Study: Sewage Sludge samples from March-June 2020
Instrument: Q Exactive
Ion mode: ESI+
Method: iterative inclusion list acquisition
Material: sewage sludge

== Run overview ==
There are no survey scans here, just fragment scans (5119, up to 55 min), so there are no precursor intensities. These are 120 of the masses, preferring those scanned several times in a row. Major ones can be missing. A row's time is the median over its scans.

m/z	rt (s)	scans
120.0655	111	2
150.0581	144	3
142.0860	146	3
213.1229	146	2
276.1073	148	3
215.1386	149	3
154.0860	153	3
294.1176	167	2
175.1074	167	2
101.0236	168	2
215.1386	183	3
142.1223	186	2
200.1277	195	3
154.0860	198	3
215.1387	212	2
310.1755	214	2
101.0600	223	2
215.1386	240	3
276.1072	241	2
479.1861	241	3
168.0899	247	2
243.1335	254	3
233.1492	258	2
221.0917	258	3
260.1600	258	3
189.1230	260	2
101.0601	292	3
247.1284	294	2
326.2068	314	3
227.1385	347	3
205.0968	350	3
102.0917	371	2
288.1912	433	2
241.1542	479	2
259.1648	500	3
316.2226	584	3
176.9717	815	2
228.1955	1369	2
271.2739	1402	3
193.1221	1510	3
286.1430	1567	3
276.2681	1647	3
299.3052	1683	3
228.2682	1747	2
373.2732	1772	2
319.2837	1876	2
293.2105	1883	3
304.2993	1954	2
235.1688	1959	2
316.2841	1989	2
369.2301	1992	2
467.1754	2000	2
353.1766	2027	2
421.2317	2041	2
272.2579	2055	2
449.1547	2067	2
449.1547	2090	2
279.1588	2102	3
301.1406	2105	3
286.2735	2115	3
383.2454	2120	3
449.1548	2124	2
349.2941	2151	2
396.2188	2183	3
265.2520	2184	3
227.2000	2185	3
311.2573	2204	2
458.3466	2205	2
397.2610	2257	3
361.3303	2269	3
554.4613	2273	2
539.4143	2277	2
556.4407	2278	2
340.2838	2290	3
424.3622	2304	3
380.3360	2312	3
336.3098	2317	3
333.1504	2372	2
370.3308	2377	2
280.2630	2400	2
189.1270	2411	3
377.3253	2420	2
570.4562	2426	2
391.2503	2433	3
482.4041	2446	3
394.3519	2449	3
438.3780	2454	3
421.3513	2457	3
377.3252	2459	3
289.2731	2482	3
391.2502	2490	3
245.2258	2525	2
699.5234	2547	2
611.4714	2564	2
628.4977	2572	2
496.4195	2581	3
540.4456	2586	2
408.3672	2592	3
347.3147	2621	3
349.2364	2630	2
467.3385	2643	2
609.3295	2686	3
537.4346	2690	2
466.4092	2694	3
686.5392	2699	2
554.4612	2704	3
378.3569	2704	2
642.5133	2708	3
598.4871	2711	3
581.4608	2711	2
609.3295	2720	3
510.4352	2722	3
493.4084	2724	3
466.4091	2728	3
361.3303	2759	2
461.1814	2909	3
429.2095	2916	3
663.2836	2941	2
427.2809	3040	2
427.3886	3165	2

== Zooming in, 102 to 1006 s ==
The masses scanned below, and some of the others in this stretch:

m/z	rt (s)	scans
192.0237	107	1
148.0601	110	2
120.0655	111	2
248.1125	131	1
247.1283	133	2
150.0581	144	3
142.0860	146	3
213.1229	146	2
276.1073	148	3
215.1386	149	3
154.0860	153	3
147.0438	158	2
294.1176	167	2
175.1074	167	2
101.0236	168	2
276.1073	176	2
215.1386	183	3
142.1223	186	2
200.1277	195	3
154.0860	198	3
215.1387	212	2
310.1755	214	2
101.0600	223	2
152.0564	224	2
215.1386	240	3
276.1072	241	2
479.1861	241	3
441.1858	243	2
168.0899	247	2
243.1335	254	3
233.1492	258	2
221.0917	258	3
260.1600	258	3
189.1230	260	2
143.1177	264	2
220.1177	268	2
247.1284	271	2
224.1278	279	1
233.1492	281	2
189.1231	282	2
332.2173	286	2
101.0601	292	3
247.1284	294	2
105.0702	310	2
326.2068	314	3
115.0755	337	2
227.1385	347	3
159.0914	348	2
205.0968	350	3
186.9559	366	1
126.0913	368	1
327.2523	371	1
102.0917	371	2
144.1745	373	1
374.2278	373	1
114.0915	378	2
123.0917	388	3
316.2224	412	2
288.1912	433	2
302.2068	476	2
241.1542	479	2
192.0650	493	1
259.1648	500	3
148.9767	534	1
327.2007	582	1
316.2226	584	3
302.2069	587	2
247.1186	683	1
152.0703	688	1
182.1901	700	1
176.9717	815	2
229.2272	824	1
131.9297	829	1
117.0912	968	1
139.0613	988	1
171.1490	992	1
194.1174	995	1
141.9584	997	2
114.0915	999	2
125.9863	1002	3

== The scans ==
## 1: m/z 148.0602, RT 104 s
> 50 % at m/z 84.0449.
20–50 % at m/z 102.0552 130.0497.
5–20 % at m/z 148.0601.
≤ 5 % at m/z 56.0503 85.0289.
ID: C5H9NO4, seen as [M+H]+. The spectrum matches glutamic acid, NC(CCC(=O)O)C(=O)O (MSI level 2). No standard was run, so an isomer is possible.
Assigned peaks:
m/z 148.0601 C5H10NO4+ precursor
m/z 130.0497 C5H8NO3+ loss of H2O
m/z 102.0552 C4H8NO2+ loss of CH2O2
m/z 85.0289 C4H5O2+ loss of CH5NO2
m/z 84.0449 C4H6NO+ loss of CH2O2 + H2O
m/z 56.0503 C3H6N+ loss of C2H4O4

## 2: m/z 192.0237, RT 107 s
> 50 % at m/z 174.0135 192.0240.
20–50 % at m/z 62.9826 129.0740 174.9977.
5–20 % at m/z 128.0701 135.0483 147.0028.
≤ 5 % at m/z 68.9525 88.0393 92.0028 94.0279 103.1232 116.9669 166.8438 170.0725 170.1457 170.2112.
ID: Comes out with scan 1, and together they fit one molecule, C5H9NO4, as [M+H]+ there and [M+2Na-H]+ here. Without that clue: Neutral losses: NH3 to 174.9977, H2O to 174.0135, CH3NO to 147.0028, C5H7NO3 to 62.9826. Formula: undetermined. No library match.

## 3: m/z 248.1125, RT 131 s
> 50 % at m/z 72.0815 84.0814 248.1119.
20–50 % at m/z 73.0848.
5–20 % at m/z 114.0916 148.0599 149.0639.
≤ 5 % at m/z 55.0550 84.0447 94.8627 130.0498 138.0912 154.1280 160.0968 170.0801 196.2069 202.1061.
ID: C10H18NO6+; most likely C10H17NO6 as [M+H]+. No structure assigned. Estimated probability 0.79. Class: Carboxylic acids and derivatives.
Assigned peaks:
m/z 248.1119 C10H18NO6+ precursor
m/z 160.0968 C7H14NO3+ loss of C3H4O3
m/z 148.0599 C5H10NO4+ loss of C5H8O2
m/z 138.0912 C8H12NO+ loss of C2H6O5
m/z 130.0498 C5H8NO3+ loss of C5H10O3
m/z 114.0916 C6H12NO+ loss of C4H6O5
m/z 84.0814 C5H10N+ loss of C5H8O6
m/z 72.0815 C4H10N+ loss of C6H8O6
m/z 55.0550 C4H7+ loss of C6H11NO6

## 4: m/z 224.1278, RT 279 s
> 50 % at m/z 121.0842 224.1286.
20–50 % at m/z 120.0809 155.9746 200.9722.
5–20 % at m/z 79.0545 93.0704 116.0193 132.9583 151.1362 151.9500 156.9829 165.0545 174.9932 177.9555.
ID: Ion formula probably C12H18NO3+. This spectrum alone may not be enough to confirm it. Some main peaks are unassigned, so the spectrum may be mixed.

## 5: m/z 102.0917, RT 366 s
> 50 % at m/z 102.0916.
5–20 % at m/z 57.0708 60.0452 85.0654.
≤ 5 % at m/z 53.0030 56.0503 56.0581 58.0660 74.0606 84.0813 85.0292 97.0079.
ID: Neutral losses: NH3 to 85.0654, C2H4 to 74.0606, C3H6 to 60.0452, CH3NO to 57.0708. By mass alone: 85.0654 C5H9O+, 74.0606 C3H8NO+. Formula: undetermined. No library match.

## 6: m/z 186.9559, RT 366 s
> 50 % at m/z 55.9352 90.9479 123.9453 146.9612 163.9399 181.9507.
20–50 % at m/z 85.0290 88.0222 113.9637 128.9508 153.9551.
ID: Likely inorganic or metal-containing ion. Estimated probability 0.80.

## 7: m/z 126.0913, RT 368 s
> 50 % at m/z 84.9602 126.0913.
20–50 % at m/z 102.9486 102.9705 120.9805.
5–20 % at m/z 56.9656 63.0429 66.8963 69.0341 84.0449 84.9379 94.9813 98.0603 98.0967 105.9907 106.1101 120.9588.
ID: Ion formula probably C7H12NO+. This spectrum alone may not be enough to confirm it. Some main peaks are unassigned, so the spectrum may be mixed.

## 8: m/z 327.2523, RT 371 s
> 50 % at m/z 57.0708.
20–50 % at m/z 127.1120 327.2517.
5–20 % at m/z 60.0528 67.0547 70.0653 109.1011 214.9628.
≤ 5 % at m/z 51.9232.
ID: Ion formula probably C19H35O4+.
Assigned peaks:
m/z 327.2517 C19H35O4+ precursor
m/z 127.1120 C8H15O+
m/z 109.1011 C8H13+
m/z 67.0547 C5H7+
m/z 57.0708 C4H9+

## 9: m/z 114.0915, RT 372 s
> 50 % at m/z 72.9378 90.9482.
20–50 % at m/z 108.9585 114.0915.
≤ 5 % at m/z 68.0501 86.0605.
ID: Ion formula probably C6H12NO+. Some main peaks are unassigned, so the spectrum may be mixed.

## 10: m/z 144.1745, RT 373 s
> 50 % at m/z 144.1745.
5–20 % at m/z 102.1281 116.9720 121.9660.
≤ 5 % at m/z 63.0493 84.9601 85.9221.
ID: [M+H]+ of C9H21N; best candidate, uncertain: Tripropylamine, CCCN(CCC)CCC.

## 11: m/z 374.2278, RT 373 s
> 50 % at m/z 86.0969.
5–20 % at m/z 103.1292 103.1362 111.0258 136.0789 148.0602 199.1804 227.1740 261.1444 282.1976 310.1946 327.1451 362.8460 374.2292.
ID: [M+H]+ of C17H31N3O6; a weak lead is Ile-Ile-Glu, CCC(C)C(N)C(=O)NC(C(=O)NC(CCC(=O)O)C(=O)O)C(C)CC or something close to it. This scan alone may not settle the call. Estimated probability 0.50.
Assigned peaks:
m/z 374.2292 C17H32N3O6+ precursor
m/z 261.1444 C11H21N2O5+ loss of C6H11NO
m/z 199.1804 C11H23N2O+ loss of C6H9NO5
m/z 148.0602 C5H10NO4+
m/z 86.0969 C5H12N+
Chance of each structure for C17H31N3O6 [M+H]+:
Ile-Ile-Glu, CCC(C)C(N)C(=O)NC(C(=O)NC(CCC(=O)O)C(=O)O)C(C)CC 15%
Leu-Leu-Glu, CC(C)CC(N)C(=O)NC(CC(C)C)C(=O)NC(CCC(=O)O)C(=O)O 9%
Ile-Leu-Glu, CCC(C)C(N)C(=O)NC(CC(C)C)C(=O)NC(CCC(=O)O)C(=O)O 6%
Leu-Ile-Glu, CCC(C)C(NC(=O)C(N)CC(C)C)C(=O)NC(CCC(=O)O)C(=O)O 4%
something else 66%

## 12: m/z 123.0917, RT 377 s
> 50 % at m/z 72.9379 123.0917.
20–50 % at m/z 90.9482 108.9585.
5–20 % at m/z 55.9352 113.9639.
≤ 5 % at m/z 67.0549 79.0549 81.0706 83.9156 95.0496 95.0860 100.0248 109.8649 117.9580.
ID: Ion formula probably C7H11N2+. This spectrum alone may not be enough to confirm it. Some main peaks are unassigned, so the spectrum may be mixed.

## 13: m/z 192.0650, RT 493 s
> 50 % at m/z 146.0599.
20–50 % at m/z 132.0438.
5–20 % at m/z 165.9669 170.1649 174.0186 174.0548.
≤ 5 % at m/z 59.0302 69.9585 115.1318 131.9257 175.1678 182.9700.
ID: Ion formula probably C10H10NO3+. This ion alone may not settle the call. Estimated probability 0.90.
Assigned peaks:
m/z 174.0548 C10H8NO2+ loss of H2O
m/z 146.0599 C9H8NO+ loss of CH2O2
m/z 132.0438 C8H6NO+ loss of C2H4O2

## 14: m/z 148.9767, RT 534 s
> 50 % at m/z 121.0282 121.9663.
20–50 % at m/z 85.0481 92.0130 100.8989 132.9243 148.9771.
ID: Likely inorganic or metal-containing ion. This scan alone may not settle the call. Estimated probability 0.78.

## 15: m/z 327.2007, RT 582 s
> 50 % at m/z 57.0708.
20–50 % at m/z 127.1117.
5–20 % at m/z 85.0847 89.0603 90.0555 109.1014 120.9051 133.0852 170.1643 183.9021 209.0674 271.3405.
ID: [M+H]+ of C14H30O8, probably heptaethylene glycol, OCCOCCOCCOCCOCCOCCOCCO. Estimated probability 0.88.
Assigned peaks:
m/z 127.1117 C8H15O+
m/z 109.1014 C8H13+
m/z 89.0603 C4H9O2+ (*CCOCCO)
m/z 57.0708 C4H9+
Chance of each structure for C14H30O8 [M+H]+:
heptaethylene glycol, OCCOCCOCCOCCOCCOCCOCCO 88%
something else 12%

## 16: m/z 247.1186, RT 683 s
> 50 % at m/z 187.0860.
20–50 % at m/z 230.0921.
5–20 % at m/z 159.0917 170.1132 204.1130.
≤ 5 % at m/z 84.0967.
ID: Neutral losses: NH3 to 230.0921, HNCO to 204.1130. By mass alone: 159.0917 C10H11N2+. Formula: undetermined. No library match.

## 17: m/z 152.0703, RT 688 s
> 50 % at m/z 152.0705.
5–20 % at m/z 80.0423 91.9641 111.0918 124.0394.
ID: C8H10NO2+; most likely C8H9NO2 as [M+H]+. No structure assigned.

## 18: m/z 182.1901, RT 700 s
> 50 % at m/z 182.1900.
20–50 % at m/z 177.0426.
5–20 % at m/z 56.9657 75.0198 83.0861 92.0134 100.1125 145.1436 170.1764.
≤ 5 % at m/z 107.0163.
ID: Ion formula probably C12H24N+.

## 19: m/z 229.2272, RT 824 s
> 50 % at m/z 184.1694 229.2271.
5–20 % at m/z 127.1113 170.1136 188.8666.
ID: C13H29N2O+; most likely C13H28N2O as [M+H]+. No structure assigned. Estimated probability 0.90.
Assigned peaks:
m/z 229.2271 C13H29N2O+ precursor
m/z 184.1694 C11H22NO+ loss of C2H7N
m/z 127.1113 C8H15O+ loss of C5H14N2
Chance of each structure for C13H28N2O [M+H]+:
N-[3-(dimethylamino)propyl]octanamide, CCCCCCCC(=O)NCCCN(C)C 22%
N-[2-(dimethylamino)ethyl]nonanamide, CCCCCCCCC(=O)NCCN(C)C 3%
something else 75%

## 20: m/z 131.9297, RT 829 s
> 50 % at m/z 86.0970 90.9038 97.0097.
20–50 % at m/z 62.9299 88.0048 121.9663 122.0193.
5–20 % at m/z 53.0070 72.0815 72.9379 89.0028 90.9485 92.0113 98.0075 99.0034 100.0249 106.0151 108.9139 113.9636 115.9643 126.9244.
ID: Reads as iron adduct ion (FeC2H3NCl+). Estimated probability 0.97.

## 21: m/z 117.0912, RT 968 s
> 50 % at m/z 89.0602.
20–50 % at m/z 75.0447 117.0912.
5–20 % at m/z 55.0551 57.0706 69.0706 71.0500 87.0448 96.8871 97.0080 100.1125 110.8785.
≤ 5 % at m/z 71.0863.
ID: C6H13O2+; most likely C6H12O2 as [M+H]+. No structure assigned. Estimated probability 0.99.
Assigned peaks:
m/z 117.0912 C6H13O2+ precursor
m/z 89.0602 C4H9O2+ loss of C2H4
m/z 87.0448 C4H7O2+ loss of C2H6
m/z 75.0447 C3H7O2+ loss of C3H6
m/z 71.0863 C5H11+ loss of CH2O2
m/z 71.0500 C4H7O+ loss of C2H6O
m/z 69.0706 C5H9+ loss of CH4O2
m/z 57.0706 C4H9+ loss of C2H4O2
m/z 55.0551 C4H7+ loss of C2H6O2
Chance of each structure for C6H12O2 [M+H]+:
hexanoate, CCCCCC(=O)O 57%
4-Methylvaleric acid, CC(C)CCC(=O)O 10%
2-Methylvaleric Acid, CCCC(C)C(=O)O 5%
CCC(C)CC(=O)O 4%
something else 24%

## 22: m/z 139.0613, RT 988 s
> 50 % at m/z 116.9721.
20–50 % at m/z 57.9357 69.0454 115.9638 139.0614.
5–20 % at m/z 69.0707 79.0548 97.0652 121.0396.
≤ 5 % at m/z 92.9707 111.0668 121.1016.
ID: By mass alone: 97.0652 C6H9O+. Formula: undetermined. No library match.

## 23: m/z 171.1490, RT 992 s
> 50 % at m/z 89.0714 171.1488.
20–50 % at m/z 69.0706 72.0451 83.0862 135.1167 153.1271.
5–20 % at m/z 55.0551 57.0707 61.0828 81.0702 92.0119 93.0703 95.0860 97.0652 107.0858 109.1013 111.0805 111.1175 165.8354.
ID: C9H19N2O+; most likely C9H18N2O as [M+H]+. No structure assigned. Estimated probability 0.91.
Assigned peaks:
m/z 171.1488 C9H19N2O+ precursor
m/z 111.1175 C8H15+ loss of CH4N2O
m/z 111.0805 C7H11O+ loss of C2H8N2
m/z 109.1013 C8H13+ loss of CH6N2O
m/z 107.0858 C8H11+
m/z 97.0652 C6H9O+ loss of C3H10N2
m/z 95.0860 C7H11+ loss of C2H8N2O
m/z 93.0703 C7H9+
m/z 89.0714 C3H9N2O+ loss of C6H10
m/z 83.0862 C6H11+ loss of C3H8N2O
m/z 81.0702 C6H9+ loss of C3H10N2O
m/z 72.0451 C3H6NO+ loss of C6H13N
m/z 69.0706 C5H9+ loss of C4H10N2O
m/z 57.0707 C4H9+ loss of C5H10N2O
m/z 55.0551 C4H7+ loss of C5H12N2O

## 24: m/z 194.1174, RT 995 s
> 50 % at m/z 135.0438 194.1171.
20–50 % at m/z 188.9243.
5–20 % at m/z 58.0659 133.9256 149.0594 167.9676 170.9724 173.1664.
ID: The ion is C11H16NO2+. Estimated probability 0.99.
Assigned peaks:
m/z 194.1171 C11H16NO2+ precursor
m/z 149.0594 C9H9O2+ loss of C2H7N
m/z 135.0438 C8H7O2+ loss of C3H9N
m/z 58.0659 C3H8N+ loss of C8H8O2
Chance of each structure for C11H15NO2 [M+H]+:
3,4-Methylenedioxy-N-methylamphetamine (MDMA), CNC(C)Cc1ccc2c(c1)OCO2 42%
1,3-Benzodioxolylbutanamine, CCC(N)Cc1ccc2c(c1)OCO2 7%
Lobivine, CN(C)CCc1ccc2c(c1)OCO2 6%
3,4-Methylenedioxyphentermine, CC(C)(N)Cc1ccc2c(c1)OCO2 4%
something else 41%

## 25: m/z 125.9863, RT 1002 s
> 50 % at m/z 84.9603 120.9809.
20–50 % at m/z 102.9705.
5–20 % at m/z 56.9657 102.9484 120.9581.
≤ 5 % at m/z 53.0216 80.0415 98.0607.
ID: Likely inorganic or metal-containing ion. Estimated probability 0.80.

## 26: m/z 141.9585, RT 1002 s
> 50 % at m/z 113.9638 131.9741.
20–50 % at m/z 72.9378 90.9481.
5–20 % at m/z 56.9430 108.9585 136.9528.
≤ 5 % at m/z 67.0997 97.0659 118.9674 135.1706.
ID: Likely inorganic or metal-containing ion. Estimated probability 0.80.

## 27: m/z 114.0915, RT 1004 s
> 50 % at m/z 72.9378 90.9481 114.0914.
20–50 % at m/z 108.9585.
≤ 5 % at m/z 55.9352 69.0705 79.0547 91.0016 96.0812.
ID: Ion formula probably C6H12NO+. Some main peaks are unassigned, so the spectrum may be mixed.

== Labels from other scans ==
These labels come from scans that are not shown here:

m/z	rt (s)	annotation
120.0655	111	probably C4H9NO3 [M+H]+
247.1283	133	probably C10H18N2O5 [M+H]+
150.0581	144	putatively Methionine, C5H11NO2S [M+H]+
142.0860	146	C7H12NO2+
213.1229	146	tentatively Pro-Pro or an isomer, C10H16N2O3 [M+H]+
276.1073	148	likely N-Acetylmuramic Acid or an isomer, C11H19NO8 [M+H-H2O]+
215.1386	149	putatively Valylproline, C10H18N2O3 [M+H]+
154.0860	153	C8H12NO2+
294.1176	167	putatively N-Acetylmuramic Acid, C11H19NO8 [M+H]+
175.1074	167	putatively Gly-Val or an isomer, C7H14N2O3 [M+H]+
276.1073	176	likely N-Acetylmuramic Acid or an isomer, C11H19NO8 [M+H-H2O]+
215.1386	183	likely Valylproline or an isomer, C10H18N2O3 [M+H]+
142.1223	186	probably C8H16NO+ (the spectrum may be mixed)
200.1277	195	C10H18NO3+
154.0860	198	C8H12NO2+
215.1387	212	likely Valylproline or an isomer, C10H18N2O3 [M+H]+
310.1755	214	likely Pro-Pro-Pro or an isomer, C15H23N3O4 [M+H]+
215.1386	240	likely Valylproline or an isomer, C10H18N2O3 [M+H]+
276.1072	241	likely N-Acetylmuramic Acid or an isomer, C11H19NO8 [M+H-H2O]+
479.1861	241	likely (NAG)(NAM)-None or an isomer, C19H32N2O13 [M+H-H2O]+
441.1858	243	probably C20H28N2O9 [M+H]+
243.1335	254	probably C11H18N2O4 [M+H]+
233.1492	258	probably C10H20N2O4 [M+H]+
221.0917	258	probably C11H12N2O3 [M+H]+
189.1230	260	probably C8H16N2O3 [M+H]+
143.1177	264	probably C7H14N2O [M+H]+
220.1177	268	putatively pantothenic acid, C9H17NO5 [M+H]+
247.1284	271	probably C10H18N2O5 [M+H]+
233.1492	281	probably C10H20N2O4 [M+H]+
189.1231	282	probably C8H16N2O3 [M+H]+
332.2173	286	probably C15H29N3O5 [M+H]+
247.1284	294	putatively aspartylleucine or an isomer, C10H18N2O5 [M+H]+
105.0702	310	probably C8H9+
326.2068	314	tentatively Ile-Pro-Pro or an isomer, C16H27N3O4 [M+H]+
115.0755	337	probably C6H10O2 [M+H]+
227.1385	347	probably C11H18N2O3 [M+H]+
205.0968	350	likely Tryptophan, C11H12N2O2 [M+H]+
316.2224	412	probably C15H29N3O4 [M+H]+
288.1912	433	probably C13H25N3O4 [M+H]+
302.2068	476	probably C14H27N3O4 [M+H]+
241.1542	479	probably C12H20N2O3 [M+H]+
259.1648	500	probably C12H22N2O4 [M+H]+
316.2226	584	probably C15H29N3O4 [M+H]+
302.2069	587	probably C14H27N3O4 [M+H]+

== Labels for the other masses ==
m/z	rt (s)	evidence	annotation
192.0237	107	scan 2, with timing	probably [M+2Na-H]+ of the molecule that gives 148.0601 (putatively glutamic acid)
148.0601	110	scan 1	putatively glutamic acid, C5H9NO4 [M+H]+
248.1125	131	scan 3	probably C10H17NO6 [M+H]+
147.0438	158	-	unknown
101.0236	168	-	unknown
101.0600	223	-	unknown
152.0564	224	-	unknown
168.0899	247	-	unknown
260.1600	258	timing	probably [M+NH4]+ of the molecule that gives 243.1335 (C11H18N2O4)
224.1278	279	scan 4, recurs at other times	tentatively C12H18NO3+ (the spectrum may be mixed) (perhaps background, or a peak's tail)
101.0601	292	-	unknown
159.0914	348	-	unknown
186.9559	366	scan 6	probably an inorganic or metal-containing ion
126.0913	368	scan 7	tentatively C7H12NO+ (the spectrum may be mixed)
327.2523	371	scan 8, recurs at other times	tentatively C19H35O4+ (perhaps background, or a peak's tail)
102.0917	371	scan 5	unknown
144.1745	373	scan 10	tentatively Tripropylamine, C9H21N [M+H]+, usually a lab contaminant
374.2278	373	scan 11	tentatively Ile-Ile-Glu or an isomer, C17H31N3O6 [M+H]+
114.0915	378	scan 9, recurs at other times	tentatively C6H12NO+ (the spectrum may be mixed) (perhaps background, or a peak's tail)
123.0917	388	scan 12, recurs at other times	tentatively C7H11N2+ (the spectrum may be mixed) (perhaps background, or a peak's tail)
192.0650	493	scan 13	tentatively C10H10NO3+
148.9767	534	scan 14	probably an inorganic or metal-containing ion
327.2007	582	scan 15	likely heptaethylene glycol, C14H30O8 [M+H]+, usually a lab contaminant
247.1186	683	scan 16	unknown
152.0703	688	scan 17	probably C8H9NO2 [M+H]+
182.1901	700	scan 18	tentatively C12H24N+
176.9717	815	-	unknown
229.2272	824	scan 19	probably C13H28N2O [M+H]+
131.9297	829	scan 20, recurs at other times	probably an iron adduct ion (perhaps background, or a peak's tail)
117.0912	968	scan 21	probably C6H12O2 [M+H]+
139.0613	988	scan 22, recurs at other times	unknown (perhaps background, or a peak's tail)
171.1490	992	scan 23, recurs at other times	probably C9H18N2O [M+H]+ (perhaps background, or a peak's tail)
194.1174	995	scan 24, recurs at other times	C11H16NO2+ (perhaps background, or a peak's tail)
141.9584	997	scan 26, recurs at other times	probably an inorganic or metal-containing ion (perhaps background, or a peak's tail)
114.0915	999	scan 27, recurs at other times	tentatively C6H12NO+ (the spectrum may be mixed) (perhaps background, or a peak's tail)
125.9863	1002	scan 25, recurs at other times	probably an inorganic or metal-containing ion (perhaps background, or a peak's tail)

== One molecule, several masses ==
- At 110 s, 2 masses probably come from one molecule, putatively glutamic acid (C5H9NO4): 148.0601 [M+H]+ and 192.0237 [M+2Na-H]+.
- At 254 s, 2 masses probably come from one molecule, C11H18N2O4: 243.1335 [M+H]+ and 260.1600 [M+NH4]+.